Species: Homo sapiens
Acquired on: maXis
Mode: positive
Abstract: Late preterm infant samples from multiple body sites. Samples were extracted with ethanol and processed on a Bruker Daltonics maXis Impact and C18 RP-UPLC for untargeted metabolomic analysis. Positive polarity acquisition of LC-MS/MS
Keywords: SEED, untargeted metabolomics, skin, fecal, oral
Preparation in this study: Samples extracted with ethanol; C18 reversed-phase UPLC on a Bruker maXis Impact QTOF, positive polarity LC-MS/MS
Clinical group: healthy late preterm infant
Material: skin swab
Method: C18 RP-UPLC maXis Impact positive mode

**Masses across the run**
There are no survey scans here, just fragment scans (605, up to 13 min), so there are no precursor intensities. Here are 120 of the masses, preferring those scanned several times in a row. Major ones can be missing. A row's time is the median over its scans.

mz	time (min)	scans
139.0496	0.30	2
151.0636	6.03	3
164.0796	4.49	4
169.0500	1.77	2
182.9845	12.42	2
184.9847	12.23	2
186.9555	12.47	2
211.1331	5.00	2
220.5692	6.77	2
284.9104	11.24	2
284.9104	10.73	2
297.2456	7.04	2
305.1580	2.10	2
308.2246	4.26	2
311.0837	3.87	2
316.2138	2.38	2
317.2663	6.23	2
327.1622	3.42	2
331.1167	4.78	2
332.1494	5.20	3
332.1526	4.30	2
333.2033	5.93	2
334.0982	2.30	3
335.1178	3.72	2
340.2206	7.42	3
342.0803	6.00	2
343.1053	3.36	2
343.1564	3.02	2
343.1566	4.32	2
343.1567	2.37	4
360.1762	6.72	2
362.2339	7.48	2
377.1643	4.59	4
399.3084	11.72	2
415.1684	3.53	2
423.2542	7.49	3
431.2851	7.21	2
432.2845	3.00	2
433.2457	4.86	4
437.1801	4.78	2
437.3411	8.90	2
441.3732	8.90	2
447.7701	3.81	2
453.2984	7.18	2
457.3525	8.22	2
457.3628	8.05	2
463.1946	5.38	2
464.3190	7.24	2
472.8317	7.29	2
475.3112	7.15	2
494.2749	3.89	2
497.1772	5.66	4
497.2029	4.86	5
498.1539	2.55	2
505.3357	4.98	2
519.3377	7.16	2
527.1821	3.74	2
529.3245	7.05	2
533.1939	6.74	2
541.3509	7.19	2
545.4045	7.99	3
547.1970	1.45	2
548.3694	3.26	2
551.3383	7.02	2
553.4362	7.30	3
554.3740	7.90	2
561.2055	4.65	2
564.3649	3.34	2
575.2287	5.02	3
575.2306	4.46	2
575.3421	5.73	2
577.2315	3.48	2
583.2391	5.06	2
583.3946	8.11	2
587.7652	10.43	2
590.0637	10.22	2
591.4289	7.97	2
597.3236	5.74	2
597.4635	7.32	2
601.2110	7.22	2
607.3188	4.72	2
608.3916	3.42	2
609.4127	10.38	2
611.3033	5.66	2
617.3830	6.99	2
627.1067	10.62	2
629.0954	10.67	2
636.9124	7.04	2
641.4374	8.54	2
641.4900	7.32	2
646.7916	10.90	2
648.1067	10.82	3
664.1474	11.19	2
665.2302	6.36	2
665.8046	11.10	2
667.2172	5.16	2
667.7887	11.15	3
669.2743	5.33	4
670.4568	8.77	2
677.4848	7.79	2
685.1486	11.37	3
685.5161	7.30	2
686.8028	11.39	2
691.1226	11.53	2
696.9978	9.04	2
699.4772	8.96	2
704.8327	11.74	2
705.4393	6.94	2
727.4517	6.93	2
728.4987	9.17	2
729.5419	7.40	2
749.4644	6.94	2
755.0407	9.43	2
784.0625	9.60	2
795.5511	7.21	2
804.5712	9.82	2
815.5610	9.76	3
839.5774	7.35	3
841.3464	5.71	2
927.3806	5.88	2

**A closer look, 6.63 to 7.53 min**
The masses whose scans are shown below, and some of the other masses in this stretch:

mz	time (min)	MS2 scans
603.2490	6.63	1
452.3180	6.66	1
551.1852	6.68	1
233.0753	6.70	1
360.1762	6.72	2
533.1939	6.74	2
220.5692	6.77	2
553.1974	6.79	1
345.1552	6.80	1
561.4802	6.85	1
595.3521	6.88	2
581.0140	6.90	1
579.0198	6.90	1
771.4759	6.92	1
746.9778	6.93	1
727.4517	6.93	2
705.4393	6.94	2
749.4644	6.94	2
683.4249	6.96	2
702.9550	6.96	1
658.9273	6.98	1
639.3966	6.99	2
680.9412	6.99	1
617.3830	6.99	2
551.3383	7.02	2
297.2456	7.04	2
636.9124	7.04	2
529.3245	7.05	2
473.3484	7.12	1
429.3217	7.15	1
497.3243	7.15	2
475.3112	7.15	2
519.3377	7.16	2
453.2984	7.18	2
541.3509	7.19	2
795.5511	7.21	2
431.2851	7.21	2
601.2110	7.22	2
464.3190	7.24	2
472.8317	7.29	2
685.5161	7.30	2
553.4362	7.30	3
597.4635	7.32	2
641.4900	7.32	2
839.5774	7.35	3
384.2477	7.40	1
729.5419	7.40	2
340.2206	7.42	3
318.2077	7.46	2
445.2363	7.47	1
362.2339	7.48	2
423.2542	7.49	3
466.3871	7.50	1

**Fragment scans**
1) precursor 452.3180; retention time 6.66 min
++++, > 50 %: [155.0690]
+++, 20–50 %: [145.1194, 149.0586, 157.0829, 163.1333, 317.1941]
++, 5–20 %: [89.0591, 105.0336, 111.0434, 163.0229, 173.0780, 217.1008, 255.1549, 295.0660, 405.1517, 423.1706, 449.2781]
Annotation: Tentatively Bis[2-(2-butoxyethoxy)ethyl] hexandioate, CCCCOCCOCCOC(=O)CCCCC(=O)OCCOCCOCCCC (C22H42O8, [M+NH4]+). This scan alone may not settle the call.
Candidates for C22H42O8 [M+NH4]+, with the chance of each: Bis[2-(2-butoxyethoxy)ethyl] hexandioate, CCCCOCCOCCOC(=O)CCCCC(=O)OCCOCCOCCCC, p=0.51 | bis[2-(2-butoxyethoxy)ethyl] 2-propylpropanedioate, CCCCOCCOCCOC(=O)C(CCC)C(=O)OCCOCCOCCCC, p=0.04 | bis[2-(2-butoxyethoxy)ethyl] 3-methylpentanedioate, CCCCOCCOCCOC(=O)CC(C)CC(=O)OCCOCCOCCCC, p=0.03 | not listed, p=0.42
Annotated peaks: 89.0591 C4H9O2+ | 105.0336 C7H5O+ | 111.0434 C6H7O2+ | 149.0586 C9H9O2+ | 155.0690 C8H11O3+ | 163.0229 C5H7O6+ | 163.1333 C8H19O3+

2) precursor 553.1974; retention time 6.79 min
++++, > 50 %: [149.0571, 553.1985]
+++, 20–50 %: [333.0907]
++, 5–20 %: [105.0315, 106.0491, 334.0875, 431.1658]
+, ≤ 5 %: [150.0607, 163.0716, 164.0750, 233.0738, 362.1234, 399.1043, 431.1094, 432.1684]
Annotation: Best ion formula, uncertain: C30H31O10+. The selected precursor is its M+2 isotope peak.

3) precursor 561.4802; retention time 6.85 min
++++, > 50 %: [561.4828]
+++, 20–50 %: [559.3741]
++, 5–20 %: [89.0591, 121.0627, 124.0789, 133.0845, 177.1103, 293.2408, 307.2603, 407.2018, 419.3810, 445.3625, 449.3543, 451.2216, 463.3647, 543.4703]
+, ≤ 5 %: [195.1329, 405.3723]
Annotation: Neutral losses: H2O to 543.4703. Small ions: 89.0591 C4H9O2+. No confident formula. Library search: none.

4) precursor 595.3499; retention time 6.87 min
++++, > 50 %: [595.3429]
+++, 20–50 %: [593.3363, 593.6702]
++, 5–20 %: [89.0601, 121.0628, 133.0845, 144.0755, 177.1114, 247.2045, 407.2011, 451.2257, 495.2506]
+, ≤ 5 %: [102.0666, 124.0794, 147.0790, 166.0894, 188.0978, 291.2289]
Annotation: Small ions: 144.0755 C5H10N3O2+, 89.0601 C4H9O2+. No confident formula. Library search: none.

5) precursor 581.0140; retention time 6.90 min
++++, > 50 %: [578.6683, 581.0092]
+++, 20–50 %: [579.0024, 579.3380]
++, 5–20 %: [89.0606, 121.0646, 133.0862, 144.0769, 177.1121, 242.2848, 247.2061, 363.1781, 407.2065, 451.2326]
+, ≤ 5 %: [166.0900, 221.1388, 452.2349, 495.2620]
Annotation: Small ions: 89.0606 C4H9O2+. No confident formula. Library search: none.

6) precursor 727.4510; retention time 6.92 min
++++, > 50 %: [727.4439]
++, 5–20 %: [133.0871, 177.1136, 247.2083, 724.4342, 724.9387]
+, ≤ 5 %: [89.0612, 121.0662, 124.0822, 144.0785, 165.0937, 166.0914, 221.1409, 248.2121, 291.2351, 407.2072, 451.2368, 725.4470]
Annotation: Small ions: 89.0612 C4H9O2+. No confident formula. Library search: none.

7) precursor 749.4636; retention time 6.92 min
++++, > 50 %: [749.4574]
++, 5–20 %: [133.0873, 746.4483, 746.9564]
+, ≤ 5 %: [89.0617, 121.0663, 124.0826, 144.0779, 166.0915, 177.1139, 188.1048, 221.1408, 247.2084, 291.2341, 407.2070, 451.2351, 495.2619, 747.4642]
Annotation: Small ions: 89.0617 C4H9O2+. No confident formula. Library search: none.

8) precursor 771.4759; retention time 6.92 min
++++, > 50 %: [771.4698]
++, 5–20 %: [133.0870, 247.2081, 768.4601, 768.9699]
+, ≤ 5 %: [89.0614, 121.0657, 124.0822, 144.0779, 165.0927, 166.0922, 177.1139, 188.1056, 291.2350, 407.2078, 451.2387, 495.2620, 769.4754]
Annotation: Small ions: 89.0614 C4H9O2+. No confident formula. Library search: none.

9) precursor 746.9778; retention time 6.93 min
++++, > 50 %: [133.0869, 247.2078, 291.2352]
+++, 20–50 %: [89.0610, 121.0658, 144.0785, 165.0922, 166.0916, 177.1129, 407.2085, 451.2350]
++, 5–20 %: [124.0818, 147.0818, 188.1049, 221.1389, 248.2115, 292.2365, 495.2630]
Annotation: Small ions: 89.0610 C4H9O2+. No confident formula. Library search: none.

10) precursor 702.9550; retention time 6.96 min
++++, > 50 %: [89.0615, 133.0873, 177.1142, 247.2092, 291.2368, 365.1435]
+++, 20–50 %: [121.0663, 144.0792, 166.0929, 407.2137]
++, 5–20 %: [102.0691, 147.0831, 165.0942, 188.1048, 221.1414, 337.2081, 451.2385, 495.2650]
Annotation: Small ions: 89.0615 C4H9O2+. No confident formula. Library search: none.

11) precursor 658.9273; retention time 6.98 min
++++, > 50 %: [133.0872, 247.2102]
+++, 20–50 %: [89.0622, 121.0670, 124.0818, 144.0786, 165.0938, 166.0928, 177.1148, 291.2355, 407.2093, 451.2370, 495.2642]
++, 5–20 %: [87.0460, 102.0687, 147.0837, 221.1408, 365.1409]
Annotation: Small ions: 87.0460 C4H7O2+. No confident formula. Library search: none.

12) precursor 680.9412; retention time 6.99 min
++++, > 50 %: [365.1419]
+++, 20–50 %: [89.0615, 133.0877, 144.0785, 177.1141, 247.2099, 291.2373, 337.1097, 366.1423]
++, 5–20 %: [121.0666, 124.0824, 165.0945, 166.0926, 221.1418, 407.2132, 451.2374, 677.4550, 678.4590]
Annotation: Small ions: 89.0615 C4H9O2+. No confident formula. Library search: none.

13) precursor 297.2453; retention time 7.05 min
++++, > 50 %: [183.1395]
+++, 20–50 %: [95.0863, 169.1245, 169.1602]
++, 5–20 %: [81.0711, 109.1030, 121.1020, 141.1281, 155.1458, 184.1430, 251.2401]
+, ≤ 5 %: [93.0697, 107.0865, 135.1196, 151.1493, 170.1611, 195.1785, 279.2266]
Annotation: Best ion formula, uncertain: C18H33O3+.
Annotated peaks: 81.0711 C6H9+ | 95.0863 C7H11+ | 107.0865 C8H11+ (C10H22O3 lost) | 109.1030 C8H13+ (C10H20O3 lost) | 121.1020 C9H13+ (C9H20O3 lost) | 141.1281 C9H17O+ (C9H16O2 lost) | 169.1245 C10H17O2+ (C8H16O lost) | 169.1602 C11H21O+ (C7H12O2 lost) | 183.1395 C11H19O2+ (C7H14O lost) | 251.2401 C17H31O+ (CH2O2 lost)

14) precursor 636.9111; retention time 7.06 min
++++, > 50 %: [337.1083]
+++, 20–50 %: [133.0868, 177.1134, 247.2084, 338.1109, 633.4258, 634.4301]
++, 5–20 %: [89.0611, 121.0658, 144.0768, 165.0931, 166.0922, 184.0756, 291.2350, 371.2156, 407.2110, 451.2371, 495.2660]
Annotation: Small ions: 89.0611 C4H9O2+. No confident formula. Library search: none.

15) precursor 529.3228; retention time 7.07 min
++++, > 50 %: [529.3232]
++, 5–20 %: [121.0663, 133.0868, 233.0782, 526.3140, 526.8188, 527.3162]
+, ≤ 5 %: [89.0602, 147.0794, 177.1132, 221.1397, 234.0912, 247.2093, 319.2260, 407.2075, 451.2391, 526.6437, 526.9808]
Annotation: Best ion formula, uncertain: C26H51NaO7P+. Another ion of the same compound would help confirm this.

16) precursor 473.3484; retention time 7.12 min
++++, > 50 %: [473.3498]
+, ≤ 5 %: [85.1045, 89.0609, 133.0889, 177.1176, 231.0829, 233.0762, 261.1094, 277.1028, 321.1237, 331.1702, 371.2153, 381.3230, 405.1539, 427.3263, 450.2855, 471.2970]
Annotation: Best ion formula, uncertain: C26H49O7+. This scan alone may not settle the call.

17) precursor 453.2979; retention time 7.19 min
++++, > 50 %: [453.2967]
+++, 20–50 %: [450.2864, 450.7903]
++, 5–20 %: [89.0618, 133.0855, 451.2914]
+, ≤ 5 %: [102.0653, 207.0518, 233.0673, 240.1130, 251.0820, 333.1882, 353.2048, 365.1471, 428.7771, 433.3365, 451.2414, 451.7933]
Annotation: Best ion formula, uncertain: C27H42NaO4+. Another ion of the same compound would help confirm this.

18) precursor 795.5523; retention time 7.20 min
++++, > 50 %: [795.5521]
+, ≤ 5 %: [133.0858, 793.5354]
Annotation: Best ion formula, uncertain: C39H80NaO14+. Another ion of the same compound would help confirm this.

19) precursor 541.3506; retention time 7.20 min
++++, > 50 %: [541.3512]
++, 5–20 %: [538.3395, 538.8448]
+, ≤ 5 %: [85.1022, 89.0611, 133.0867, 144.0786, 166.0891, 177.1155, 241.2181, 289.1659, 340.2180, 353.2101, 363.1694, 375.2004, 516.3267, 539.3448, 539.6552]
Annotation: Small ions: 89.0611 C4H9O2+, 85.1022 C6H13+. No confident formula. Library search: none.

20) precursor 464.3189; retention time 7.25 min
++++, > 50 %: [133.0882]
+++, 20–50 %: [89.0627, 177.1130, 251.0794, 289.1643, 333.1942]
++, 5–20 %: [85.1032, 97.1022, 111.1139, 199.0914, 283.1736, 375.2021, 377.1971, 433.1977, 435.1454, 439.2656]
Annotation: Small ions: 97.1022 C7H13+, 85.1032 C6H13+. No confident formula. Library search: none.

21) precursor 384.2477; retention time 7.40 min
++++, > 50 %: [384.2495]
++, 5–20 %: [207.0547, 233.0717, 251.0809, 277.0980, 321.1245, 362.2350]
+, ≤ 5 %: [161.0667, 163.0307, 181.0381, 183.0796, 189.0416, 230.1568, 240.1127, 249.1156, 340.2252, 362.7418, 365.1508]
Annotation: Reads as calcium adduct ion (CaC16H39N3O3Na+).

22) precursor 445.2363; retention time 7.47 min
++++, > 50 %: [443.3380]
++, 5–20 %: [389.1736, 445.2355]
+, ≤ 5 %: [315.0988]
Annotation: Best ion formula, uncertain: C20H39NaO7P+. This scan alone may not settle the call. Much of the strong signal is not assigned to this ion.

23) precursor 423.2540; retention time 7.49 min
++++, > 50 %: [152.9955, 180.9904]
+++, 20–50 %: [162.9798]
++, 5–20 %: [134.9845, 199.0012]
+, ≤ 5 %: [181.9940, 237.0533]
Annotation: Tentatively dibutyl 2-dibutoxyphosphorylbutanedioate, CCCCOC(=O)CC(C(=O)OCCCC)P(=O)(OCCCC)OCCCC (C20H39O7P, [M+H]+). This scan alone may not settle the call.
Candidates for C20H39O7P [M+H]+, with the chance of each: dibutyl 2-dibutoxyphosphorylbutanedioate, CCCCOC(=O)CC(C(=O)OCCCC)P(=O)(OCCCC)OCCCC, p=0.57 | not listed, p=0.43
Annotated peaks: 134.9845 C3H4O4P+ | 152.9955 C3H6O5P+ | 162.9798 C4H4O5P+ | 180.9904 C4H6O6P+ | 237.0533 C8H14O6P+ (C12H26O lost)

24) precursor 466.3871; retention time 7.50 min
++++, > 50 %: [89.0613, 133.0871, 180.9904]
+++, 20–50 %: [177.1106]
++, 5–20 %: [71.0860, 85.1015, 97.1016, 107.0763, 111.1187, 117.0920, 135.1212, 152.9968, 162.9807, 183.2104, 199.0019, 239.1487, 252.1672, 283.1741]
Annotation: Small ions: 111.1187 C8H15+, 97.1016 C7H13+, 89.0613 C4H9O2+, 85.1015 C6H13+, 71.0860 C5H11+. No confident formula. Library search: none.

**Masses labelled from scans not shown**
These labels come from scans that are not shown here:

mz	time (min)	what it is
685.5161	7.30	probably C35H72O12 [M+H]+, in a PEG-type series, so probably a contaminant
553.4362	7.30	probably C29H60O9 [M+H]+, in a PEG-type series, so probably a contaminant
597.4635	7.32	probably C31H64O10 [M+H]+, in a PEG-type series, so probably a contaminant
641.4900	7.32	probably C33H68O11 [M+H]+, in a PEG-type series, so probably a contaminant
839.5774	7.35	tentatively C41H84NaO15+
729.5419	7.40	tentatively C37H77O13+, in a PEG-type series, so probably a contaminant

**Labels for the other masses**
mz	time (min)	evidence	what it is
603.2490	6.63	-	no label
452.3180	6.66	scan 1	tentatively Bis[2-(2-butoxyethoxy)ethyl] hexandioate, C22H42O8 [M+NH4]+, usually a lab contaminant
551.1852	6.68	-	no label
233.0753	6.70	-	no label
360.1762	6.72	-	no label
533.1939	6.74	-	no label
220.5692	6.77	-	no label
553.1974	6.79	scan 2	perhaps an isotope peak of C30H31O10+
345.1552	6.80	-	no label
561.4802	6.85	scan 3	no label
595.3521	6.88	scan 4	no label
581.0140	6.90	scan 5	no label
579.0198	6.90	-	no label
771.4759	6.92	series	probably an ethoxylated polymer, one of a series with steps of C2H4O
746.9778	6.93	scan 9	no label
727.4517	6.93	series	probably an ethoxylated polymer, one of a series with steps of C2H4O
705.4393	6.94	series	probably an ethoxylated polymer, one of a series with steps of C2H4O
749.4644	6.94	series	probably an ethoxylated polymer, one of a series with steps of C2H4O
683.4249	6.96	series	probably an ethoxylated polymer, one of a series with steps of C2H4O
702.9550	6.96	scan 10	no label
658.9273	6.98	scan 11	no label
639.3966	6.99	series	probably an ethoxylated polymer, one of a series with steps of C2H4O
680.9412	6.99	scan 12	no label
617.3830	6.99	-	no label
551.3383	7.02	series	probably an ethoxylated polymer, one of a series with steps of C2H4O
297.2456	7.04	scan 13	tentatively C18H33O3+
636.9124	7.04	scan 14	no label
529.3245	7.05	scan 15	tentatively C26H51NaO7P+
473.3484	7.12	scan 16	tentatively C26H49O7+
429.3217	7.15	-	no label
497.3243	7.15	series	probably an ethoxylated polymer, one of a series with steps of C2H4O
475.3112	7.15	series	probably an ethoxylated polymer, one of a series with steps of C2H4O
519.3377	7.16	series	probably an ethoxylated polymer, one of a series with steps of C2H4O
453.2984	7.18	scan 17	tentatively C27H42NaO4+, in a PEG-type series, so probably a contaminant
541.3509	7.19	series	probably an ethoxylated polymer, one of a series with steps of C2H4O
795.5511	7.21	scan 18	tentatively C39H80NaO14+
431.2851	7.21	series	probably an ethoxylated polymer, one of a series with steps of C2H4O
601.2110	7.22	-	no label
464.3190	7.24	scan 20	no label
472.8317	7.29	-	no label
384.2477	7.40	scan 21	probably a calcium adduct ion
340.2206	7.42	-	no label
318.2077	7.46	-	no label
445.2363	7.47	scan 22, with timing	probably [M+Na]+ of the molecule that gives 423.2542 (tentatively dibutyl 2-dibutoxyphosphorylbutanedioate), usually a lab contaminant
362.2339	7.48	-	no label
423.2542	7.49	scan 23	tentatively dibutyl 2-dibutoxyphosphorylbutanedioate, C20H39O7P [M+H]+, usually a lab contaminant
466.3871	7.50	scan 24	no label

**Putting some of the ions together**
- At 7.49 min, 2 masses probably come from one molecule, tentatively dibutyl 2-dibutoxyphosphorylbutanedioate (C20H39O7P), usually a lab contaminant: 423.2542 [M+H]+ and 445.2363 [M+Na]+.